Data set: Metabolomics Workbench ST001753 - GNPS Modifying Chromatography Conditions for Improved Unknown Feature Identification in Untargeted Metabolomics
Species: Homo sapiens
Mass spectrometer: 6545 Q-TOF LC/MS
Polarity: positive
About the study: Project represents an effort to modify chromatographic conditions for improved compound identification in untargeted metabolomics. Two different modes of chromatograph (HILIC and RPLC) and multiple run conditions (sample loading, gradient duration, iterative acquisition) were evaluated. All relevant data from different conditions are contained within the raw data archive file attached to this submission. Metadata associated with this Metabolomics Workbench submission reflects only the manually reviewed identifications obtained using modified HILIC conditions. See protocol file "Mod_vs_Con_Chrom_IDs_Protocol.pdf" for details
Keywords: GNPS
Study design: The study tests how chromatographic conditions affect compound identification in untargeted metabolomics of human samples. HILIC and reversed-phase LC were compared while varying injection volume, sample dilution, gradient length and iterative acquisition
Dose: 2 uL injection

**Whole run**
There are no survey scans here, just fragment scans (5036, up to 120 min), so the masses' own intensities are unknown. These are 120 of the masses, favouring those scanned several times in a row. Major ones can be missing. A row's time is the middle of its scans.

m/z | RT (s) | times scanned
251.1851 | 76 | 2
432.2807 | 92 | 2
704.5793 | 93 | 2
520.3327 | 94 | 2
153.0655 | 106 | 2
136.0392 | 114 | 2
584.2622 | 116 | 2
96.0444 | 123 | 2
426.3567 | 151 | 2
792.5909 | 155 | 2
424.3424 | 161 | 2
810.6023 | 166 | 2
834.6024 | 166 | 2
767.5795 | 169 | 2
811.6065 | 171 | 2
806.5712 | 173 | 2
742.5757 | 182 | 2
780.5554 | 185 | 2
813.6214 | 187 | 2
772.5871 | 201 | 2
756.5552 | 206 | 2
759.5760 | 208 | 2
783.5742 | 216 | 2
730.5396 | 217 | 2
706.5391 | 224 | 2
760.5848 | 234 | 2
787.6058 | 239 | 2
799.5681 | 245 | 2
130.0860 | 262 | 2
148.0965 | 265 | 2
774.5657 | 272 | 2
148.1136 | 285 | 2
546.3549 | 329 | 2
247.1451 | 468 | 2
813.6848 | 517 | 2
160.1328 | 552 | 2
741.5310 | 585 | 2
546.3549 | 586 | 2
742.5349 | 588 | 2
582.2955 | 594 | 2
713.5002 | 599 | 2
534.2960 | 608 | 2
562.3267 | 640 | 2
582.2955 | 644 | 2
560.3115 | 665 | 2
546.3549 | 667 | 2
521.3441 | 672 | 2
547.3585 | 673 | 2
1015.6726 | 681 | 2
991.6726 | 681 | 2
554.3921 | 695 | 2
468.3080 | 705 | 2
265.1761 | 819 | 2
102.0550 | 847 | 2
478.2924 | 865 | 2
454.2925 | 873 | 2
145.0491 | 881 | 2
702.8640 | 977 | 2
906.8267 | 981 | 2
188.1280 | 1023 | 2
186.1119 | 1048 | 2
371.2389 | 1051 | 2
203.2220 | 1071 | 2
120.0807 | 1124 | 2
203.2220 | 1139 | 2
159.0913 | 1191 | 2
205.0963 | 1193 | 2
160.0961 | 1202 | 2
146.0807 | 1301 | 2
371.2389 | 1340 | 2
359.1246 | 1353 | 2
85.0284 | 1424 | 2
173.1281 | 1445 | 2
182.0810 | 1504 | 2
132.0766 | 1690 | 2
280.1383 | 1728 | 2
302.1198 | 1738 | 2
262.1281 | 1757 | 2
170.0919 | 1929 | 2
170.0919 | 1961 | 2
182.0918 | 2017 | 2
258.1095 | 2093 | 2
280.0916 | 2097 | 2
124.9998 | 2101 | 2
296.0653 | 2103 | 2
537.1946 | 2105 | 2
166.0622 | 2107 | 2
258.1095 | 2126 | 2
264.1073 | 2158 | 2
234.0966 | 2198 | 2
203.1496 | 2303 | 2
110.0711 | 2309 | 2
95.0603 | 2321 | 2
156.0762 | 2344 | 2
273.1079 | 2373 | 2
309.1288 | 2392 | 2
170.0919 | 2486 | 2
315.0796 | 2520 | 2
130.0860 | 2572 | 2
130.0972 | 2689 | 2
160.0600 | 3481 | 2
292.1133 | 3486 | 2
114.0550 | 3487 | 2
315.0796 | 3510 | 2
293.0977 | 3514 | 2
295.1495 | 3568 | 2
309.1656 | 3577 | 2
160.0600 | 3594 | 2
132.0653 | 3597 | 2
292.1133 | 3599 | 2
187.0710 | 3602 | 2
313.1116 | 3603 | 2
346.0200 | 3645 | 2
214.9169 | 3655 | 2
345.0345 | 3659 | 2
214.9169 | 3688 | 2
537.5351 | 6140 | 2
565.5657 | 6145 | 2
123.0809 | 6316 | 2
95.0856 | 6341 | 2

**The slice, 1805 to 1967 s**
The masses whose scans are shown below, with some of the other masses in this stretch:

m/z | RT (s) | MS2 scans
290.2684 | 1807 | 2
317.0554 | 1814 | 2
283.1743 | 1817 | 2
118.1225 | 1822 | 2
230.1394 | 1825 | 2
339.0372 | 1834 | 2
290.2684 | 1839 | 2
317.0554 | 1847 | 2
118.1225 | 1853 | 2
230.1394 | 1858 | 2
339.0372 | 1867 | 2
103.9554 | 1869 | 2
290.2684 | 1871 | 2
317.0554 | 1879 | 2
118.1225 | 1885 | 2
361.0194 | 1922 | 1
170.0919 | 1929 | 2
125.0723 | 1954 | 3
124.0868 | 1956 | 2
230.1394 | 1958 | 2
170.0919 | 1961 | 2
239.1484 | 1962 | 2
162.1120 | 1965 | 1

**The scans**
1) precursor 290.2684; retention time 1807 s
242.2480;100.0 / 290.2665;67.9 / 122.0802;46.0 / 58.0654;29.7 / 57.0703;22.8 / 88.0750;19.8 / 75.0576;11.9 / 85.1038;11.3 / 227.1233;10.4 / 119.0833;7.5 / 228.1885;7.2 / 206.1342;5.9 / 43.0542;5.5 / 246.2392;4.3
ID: [M+H]+ of C16H35NO3; a weak lead is N,N-bis(2-hydroxyethyl)dodecan-1-amine oxide, CCCCCCCCCCCC[N+]([O-])(CCO)CCO or something close to it. Class: Organonitrogen compounds.
Assigned peaks:
- 290.2665 precursor
- 242.2480 C15H32NO+
- 122.0802 C4H12NO3+
- 88.0750 C4H10NO+
- 58.0654 C3H8N+
- 57.0703 C4H9+
- 43.0542 C3H7+

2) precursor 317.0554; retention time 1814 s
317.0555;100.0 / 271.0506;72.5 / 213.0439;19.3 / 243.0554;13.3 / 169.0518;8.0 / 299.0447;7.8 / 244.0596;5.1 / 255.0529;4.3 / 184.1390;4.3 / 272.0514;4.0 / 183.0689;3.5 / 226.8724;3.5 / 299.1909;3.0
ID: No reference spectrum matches. Formula candidates: C15H10FN2O5+ 0.68. Top candidate: [M+H]+ of C15H9FN2O5. If C15H10FN2O5+: assigned ions: 299.0447 C15H8FN2O4+, 271.0506 C14H8FN2O3+, 243.0554 C13H8FN2O2+. Losses from the precursor: H2O to 299.0447, CH2O2 to 271.0506, C2H2O3 to 243.0554.

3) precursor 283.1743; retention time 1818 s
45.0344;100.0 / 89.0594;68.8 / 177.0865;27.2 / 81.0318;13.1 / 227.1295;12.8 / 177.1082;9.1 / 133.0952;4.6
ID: Ion formula C12H27O7+; adduct and structure open. This scan alone may not settle the call.

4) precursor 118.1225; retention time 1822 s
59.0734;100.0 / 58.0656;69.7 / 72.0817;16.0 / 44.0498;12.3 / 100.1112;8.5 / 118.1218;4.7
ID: Likely N,N-Diethylethanolamine, CCN(CC)CCO (C6H15NO, [M+H]+). Class: Organonitrogen compounds.
Assigned peaks:
- 118.1218 precursor
- 100.1112 C6H14N+
- 58.0656 C3H8N+
- 44.0498 C2H6N+
Candidates for C6H15NO [M+H]+, with the chance of each:
- N,N-Diethylethanolamine, CCN(CC)CCO, p=0.80
- something else, p=0.20

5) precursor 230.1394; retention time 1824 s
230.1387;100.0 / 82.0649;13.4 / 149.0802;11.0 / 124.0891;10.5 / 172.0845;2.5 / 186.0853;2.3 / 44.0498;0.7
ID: Ion formula C12H16N5+; adduct and structure open. This scan alone may not settle the call.

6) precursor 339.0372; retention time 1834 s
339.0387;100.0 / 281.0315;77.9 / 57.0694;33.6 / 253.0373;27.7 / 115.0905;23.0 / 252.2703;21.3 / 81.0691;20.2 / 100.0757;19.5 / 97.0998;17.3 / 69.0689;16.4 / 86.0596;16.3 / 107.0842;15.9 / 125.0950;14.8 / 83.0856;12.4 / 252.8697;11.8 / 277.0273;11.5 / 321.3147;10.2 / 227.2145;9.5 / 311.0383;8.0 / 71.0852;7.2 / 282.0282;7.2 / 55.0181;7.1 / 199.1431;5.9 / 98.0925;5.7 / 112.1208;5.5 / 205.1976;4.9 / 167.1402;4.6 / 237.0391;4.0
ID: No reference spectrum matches. Formula: undetermined. Losses from the precursor: C3H2O3 to 253.0373. Low-mass fragments fit 100.0757 C5H10NO+, 86.0596 C4H8NO+, 83.0856 C6H11+, 81.0691 C6H9+, 71.0852 C5H11+, 69.0689 C5H9+, 57.0694 C4H9+, 55.0181 C3H3O+.

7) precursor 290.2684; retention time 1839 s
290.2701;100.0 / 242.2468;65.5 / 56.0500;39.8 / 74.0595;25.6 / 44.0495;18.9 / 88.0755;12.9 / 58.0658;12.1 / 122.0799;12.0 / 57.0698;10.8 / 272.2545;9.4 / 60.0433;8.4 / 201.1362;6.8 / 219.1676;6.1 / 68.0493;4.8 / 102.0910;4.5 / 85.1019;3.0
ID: [M+H]+ of C16H35NO3; a weak lead is N,N-bis(2-hydroxyethyl)dodecan-1-amine oxide, CCCCCCCCCCCC[N+]([O-])(CCO)CCO or something close to it. Class: Organonitrogen compounds.
Assigned peaks:
- 290.2701 precursor
- 242.2468 C15H32NO+
- 122.0799 C4H12NO3+
- 102.0910 C5H12NO+
- 88.0755 C4H10NO+
- 85.1019 C6H13+
- 74.0595 C3H8NO+
- 68.0493 C4H6N+
- 60.0433 C2H6NO+
- 58.0658 C3H8N+
- 57.0698 C4H9+
- 56.0500 C3H6N+
- 44.0495 C2H6N+
Candidates for C16H35NO3 [M+H]+, with the chance of each:
- N,N-bis(2-hydroxyethyl)dodecan-1-amine oxide, CCCCCCCCCCCC[N+]([O-])(CCO)CCO, p=0.29
- something else, p=0.71

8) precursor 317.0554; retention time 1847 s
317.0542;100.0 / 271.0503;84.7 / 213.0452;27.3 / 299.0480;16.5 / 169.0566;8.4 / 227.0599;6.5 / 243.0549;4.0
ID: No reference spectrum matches. Formula candidates: C10H13N4O6S+ 0.13. Losses from the precursor: CH2O2 to 271.0503.

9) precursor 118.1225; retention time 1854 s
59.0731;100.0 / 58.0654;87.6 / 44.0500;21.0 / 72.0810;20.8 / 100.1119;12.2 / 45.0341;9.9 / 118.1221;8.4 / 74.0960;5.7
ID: Likely N,N-Diethylethanolamine, CCN(CC)CCO (C6H15NO, [M+H]+). Class: Organonitrogen compounds.
Assigned peaks:
- 118.1221 precursor
- 100.1119 C6H14N+
- 74.0960 C4H12N+
- 72.0810 C4H10N+
- 58.0654 C3H8N+
- 45.0341 C2H5O+
- 44.0500 C2H6N+
Candidates for C6H15NO [M+H]+, with the chance of each:
- N,N-Diethylethanolamine, CCN(CC)CCO, p=0.80
- something else, p=0.20

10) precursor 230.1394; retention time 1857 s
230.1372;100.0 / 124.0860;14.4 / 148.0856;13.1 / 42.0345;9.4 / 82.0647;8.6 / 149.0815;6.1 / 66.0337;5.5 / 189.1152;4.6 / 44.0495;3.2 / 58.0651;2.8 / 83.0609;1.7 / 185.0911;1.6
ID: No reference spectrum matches. Formula candidates: C12H16N5+ 0.87. If C12H16N5+: fragment formulas: 149.0815 C7H9N4+, 148.0856 C8H10N3+, 124.0860 C6H10N3+, 83.0609 C4H7N2+, 82.0647 C5H8N+, 66.0337 C4H4N+, 58.0651 C3H8N+, 44.0495 C2H6N+, 42.0345 C2H4N+.

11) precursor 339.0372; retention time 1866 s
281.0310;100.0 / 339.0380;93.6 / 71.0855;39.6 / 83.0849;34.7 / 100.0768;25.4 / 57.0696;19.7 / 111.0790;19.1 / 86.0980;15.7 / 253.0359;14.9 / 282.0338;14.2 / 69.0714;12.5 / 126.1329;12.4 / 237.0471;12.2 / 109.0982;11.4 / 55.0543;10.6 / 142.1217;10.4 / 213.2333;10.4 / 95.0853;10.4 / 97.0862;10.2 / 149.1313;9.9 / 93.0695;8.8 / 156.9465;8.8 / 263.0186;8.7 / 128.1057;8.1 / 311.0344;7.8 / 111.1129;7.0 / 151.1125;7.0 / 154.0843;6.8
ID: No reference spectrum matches. Formula: undetermined. Losses from the precursor: C3H2O3 to 253.0359. Low-mass fragments fit 95.0853 C7H11+, 93.0695 C7H9+, 83.0849 C6H11+, 71.0855 C5H11+, 57.0696 C4H9+, 55.0543 C4H7+.

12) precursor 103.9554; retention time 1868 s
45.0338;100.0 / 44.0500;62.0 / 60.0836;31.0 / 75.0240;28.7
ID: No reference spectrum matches. Formula: undetermined.

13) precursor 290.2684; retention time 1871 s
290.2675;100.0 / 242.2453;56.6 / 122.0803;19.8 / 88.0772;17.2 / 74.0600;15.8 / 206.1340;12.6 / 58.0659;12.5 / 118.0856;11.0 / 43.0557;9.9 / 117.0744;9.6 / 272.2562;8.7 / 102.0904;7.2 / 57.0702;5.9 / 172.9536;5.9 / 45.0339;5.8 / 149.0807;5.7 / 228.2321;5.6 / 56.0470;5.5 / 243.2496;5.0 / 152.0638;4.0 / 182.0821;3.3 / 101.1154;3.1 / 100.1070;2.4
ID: Ion formula C16H36NO3+; adduct and structure open. This scan alone may not settle the call.

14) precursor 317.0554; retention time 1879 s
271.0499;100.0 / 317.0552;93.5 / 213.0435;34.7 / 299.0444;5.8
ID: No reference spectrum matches. Formula candidates: C10H13N4O6S+ 0.19. Losses from the precursor: CH2O2 to 271.0499.

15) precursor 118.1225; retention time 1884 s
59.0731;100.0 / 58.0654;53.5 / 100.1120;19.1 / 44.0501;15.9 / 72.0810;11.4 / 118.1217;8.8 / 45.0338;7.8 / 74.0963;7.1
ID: Likely N,N-Diethylethanolamine, CCN(CC)CCO (C6H15NO, [M+H]+). Class: Organonitrogen compounds.
Assigned peaks:
- 118.1217 precursor
- 100.1120 C6H14N+
- 74.0963 C4H12N+
- 72.0810 C4H10N+
- 58.0654 C3H8N+
- 45.0338 C2H5O+
- 44.0501 C2H6N+
Candidates for C6H15NO [M+H]+, with the chance of each:
- N,N-Diethylethanolamine, CCN(CC)CCO, p=0.80
- something else, p=0.20

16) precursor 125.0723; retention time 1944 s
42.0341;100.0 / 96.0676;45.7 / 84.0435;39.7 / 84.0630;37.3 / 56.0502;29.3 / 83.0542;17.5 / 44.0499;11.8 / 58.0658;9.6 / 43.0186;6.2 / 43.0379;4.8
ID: Ion formula C6H9N2O+; adduct and structure open.
Assigned peaks:
- 84.0435 C4H6NO+
- 58.0658 C3H8N+
- 56.0502 C3H6N+
- 44.0499 C2H6N+
- 43.0186 C2H3O+
- 42.0341 C2H4N+

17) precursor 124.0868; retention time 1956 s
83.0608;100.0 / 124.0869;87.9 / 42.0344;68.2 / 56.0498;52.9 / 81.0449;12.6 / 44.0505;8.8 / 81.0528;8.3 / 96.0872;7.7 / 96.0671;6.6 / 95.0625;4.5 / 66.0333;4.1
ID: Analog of 2,3,5-Trimethylpyrazine (Cc1cnc(C)c(C)n1); mass difference +0.9952, +N -CH. Likely C6H9N3, observed as [M+H]+. The formula is firmer than the structure.
Assigned peaks:
- 124.0869 precursor
- 83.0608 C4H7N2+
- 81.0449 C4H5N2+
- 66.0333 C4H4N+
- 56.0498 C3H6N+
- 42.0344 C2H4N+

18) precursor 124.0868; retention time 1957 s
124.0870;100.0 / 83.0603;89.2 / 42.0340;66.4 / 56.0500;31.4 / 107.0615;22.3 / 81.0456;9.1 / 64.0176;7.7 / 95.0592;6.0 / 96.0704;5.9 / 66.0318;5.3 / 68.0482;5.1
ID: Ion formula C6H10N3+; adduct and structure open. May be an in-source fragment.
Assigned peaks:
- 124.0870 precursor
- 95.0592 C5H7N2+
- 83.0603 C4H7N2+
- 64.0176 C4H2N+
- 56.0500 C3H6N+
- 42.0340 C2H4N+

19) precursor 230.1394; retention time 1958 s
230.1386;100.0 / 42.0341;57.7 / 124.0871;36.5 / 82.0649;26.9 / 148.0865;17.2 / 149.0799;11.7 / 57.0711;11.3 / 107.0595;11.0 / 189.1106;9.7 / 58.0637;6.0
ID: Ion formula C12H16N5+; adduct and structure open. Class: Diazines.
Assigned peaks:
- 230.1386 precursor
- 148.0865 C8H10N3+
- 124.0871 C6H10N3+
- 107.0595 C6H7N2+
- 82.0649 C5H8N+
- 42.0341 C2H4N+

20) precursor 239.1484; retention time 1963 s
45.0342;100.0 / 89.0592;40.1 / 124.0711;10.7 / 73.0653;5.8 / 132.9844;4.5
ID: Likely formula C10H22O6 ([M+H]+, ion C10H23O6+). Class: Organooxygen compounds.
Assigned peaks:
- 89.0592 C4H9O2+
- 73.0653 C4H9O+
- 45.0342 C2H5O+

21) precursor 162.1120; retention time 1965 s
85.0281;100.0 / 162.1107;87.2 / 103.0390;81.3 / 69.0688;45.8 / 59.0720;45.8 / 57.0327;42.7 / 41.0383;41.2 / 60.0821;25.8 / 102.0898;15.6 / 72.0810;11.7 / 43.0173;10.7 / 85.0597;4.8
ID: Ion formula C7H16NO3+; adduct and structure open. Class: Organonitrogen compounds.
Assigned peaks:
- 162.1107 precursor
- 103.0390 C4H7O3+
- 85.0281 C4H5O2+
- 72.0810 C4H10N+
- 69.0688 C5H9+
- 57.0327 C3H5O+
- 43.0173 C2H3O+
- 41.0383 C3H5+

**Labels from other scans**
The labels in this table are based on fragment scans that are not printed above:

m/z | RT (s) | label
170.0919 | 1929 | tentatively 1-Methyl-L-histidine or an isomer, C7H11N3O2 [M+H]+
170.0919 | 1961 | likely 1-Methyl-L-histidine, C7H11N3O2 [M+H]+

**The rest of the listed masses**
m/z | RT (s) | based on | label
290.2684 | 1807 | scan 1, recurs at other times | tentatively N,N-bis(2-hydroxyethyl)dodecan-1-amine oxide or an isomer, C16H35NO3 [M+H]+, usually a lab contaminant (perhaps background, or a peak's tail)
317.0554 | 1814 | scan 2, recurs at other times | unknown (perhaps background, or a peak's tail)
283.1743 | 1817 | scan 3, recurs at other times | probably C12H27O7+ (perhaps background, or a peak's tail)
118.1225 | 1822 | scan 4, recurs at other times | likely N,N-Diethylethanolamine, C6H15NO [M+H]+, usually a lab contaminant (perhaps background, or a peak's tail)
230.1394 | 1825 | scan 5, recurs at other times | probably C12H16N5+ (perhaps background, or a peak's tail)
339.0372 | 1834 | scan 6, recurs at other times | unknown (perhaps background, or a peak's tail)
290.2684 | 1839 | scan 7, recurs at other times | tentatively N,N-bis(2-hydroxyethyl)dodecan-1-amine oxide or an isomer, C16H35NO3 [M+H]+, usually a lab contaminant (perhaps background, or a peak's tail)
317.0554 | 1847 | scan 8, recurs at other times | unknown (perhaps background, or a peak's tail)
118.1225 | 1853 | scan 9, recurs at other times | likely N,N-Diethylethanolamine, C6H15NO [M+H]+, usually a lab contaminant (perhaps background, or a peak's tail)
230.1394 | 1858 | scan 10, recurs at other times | unknown (perhaps background, or a peak's tail)
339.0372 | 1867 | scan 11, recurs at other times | unknown (perhaps background, or a peak's tail)
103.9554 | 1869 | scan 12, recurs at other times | unknown (perhaps background, or a peak's tail)
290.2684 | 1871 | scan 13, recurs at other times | probably C16H36NO3+ (perhaps background, or a peak's tail)
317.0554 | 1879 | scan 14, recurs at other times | unknown (perhaps background, or a peak's tail)
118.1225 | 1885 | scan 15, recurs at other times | likely N,N-Diethylethanolamine, C6H15NO [M+H]+, usually a lab contaminant (perhaps background, or a peak's tail)
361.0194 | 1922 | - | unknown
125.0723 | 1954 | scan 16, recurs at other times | C6H9N2O+ (perhaps background, or a peak's tail)
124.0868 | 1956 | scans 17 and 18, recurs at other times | probably C6H9N3 [M+H]+ (perhaps background, or a peak's tail)
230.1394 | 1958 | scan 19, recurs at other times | C12H16N5+ (perhaps background, or a peak's tail)
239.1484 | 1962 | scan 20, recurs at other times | probably C10H22O6 [M+H]+ (perhaps background, or a peak's tail)
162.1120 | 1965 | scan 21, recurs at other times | C7H16NO3+ (perhaps background, or a peak's tail)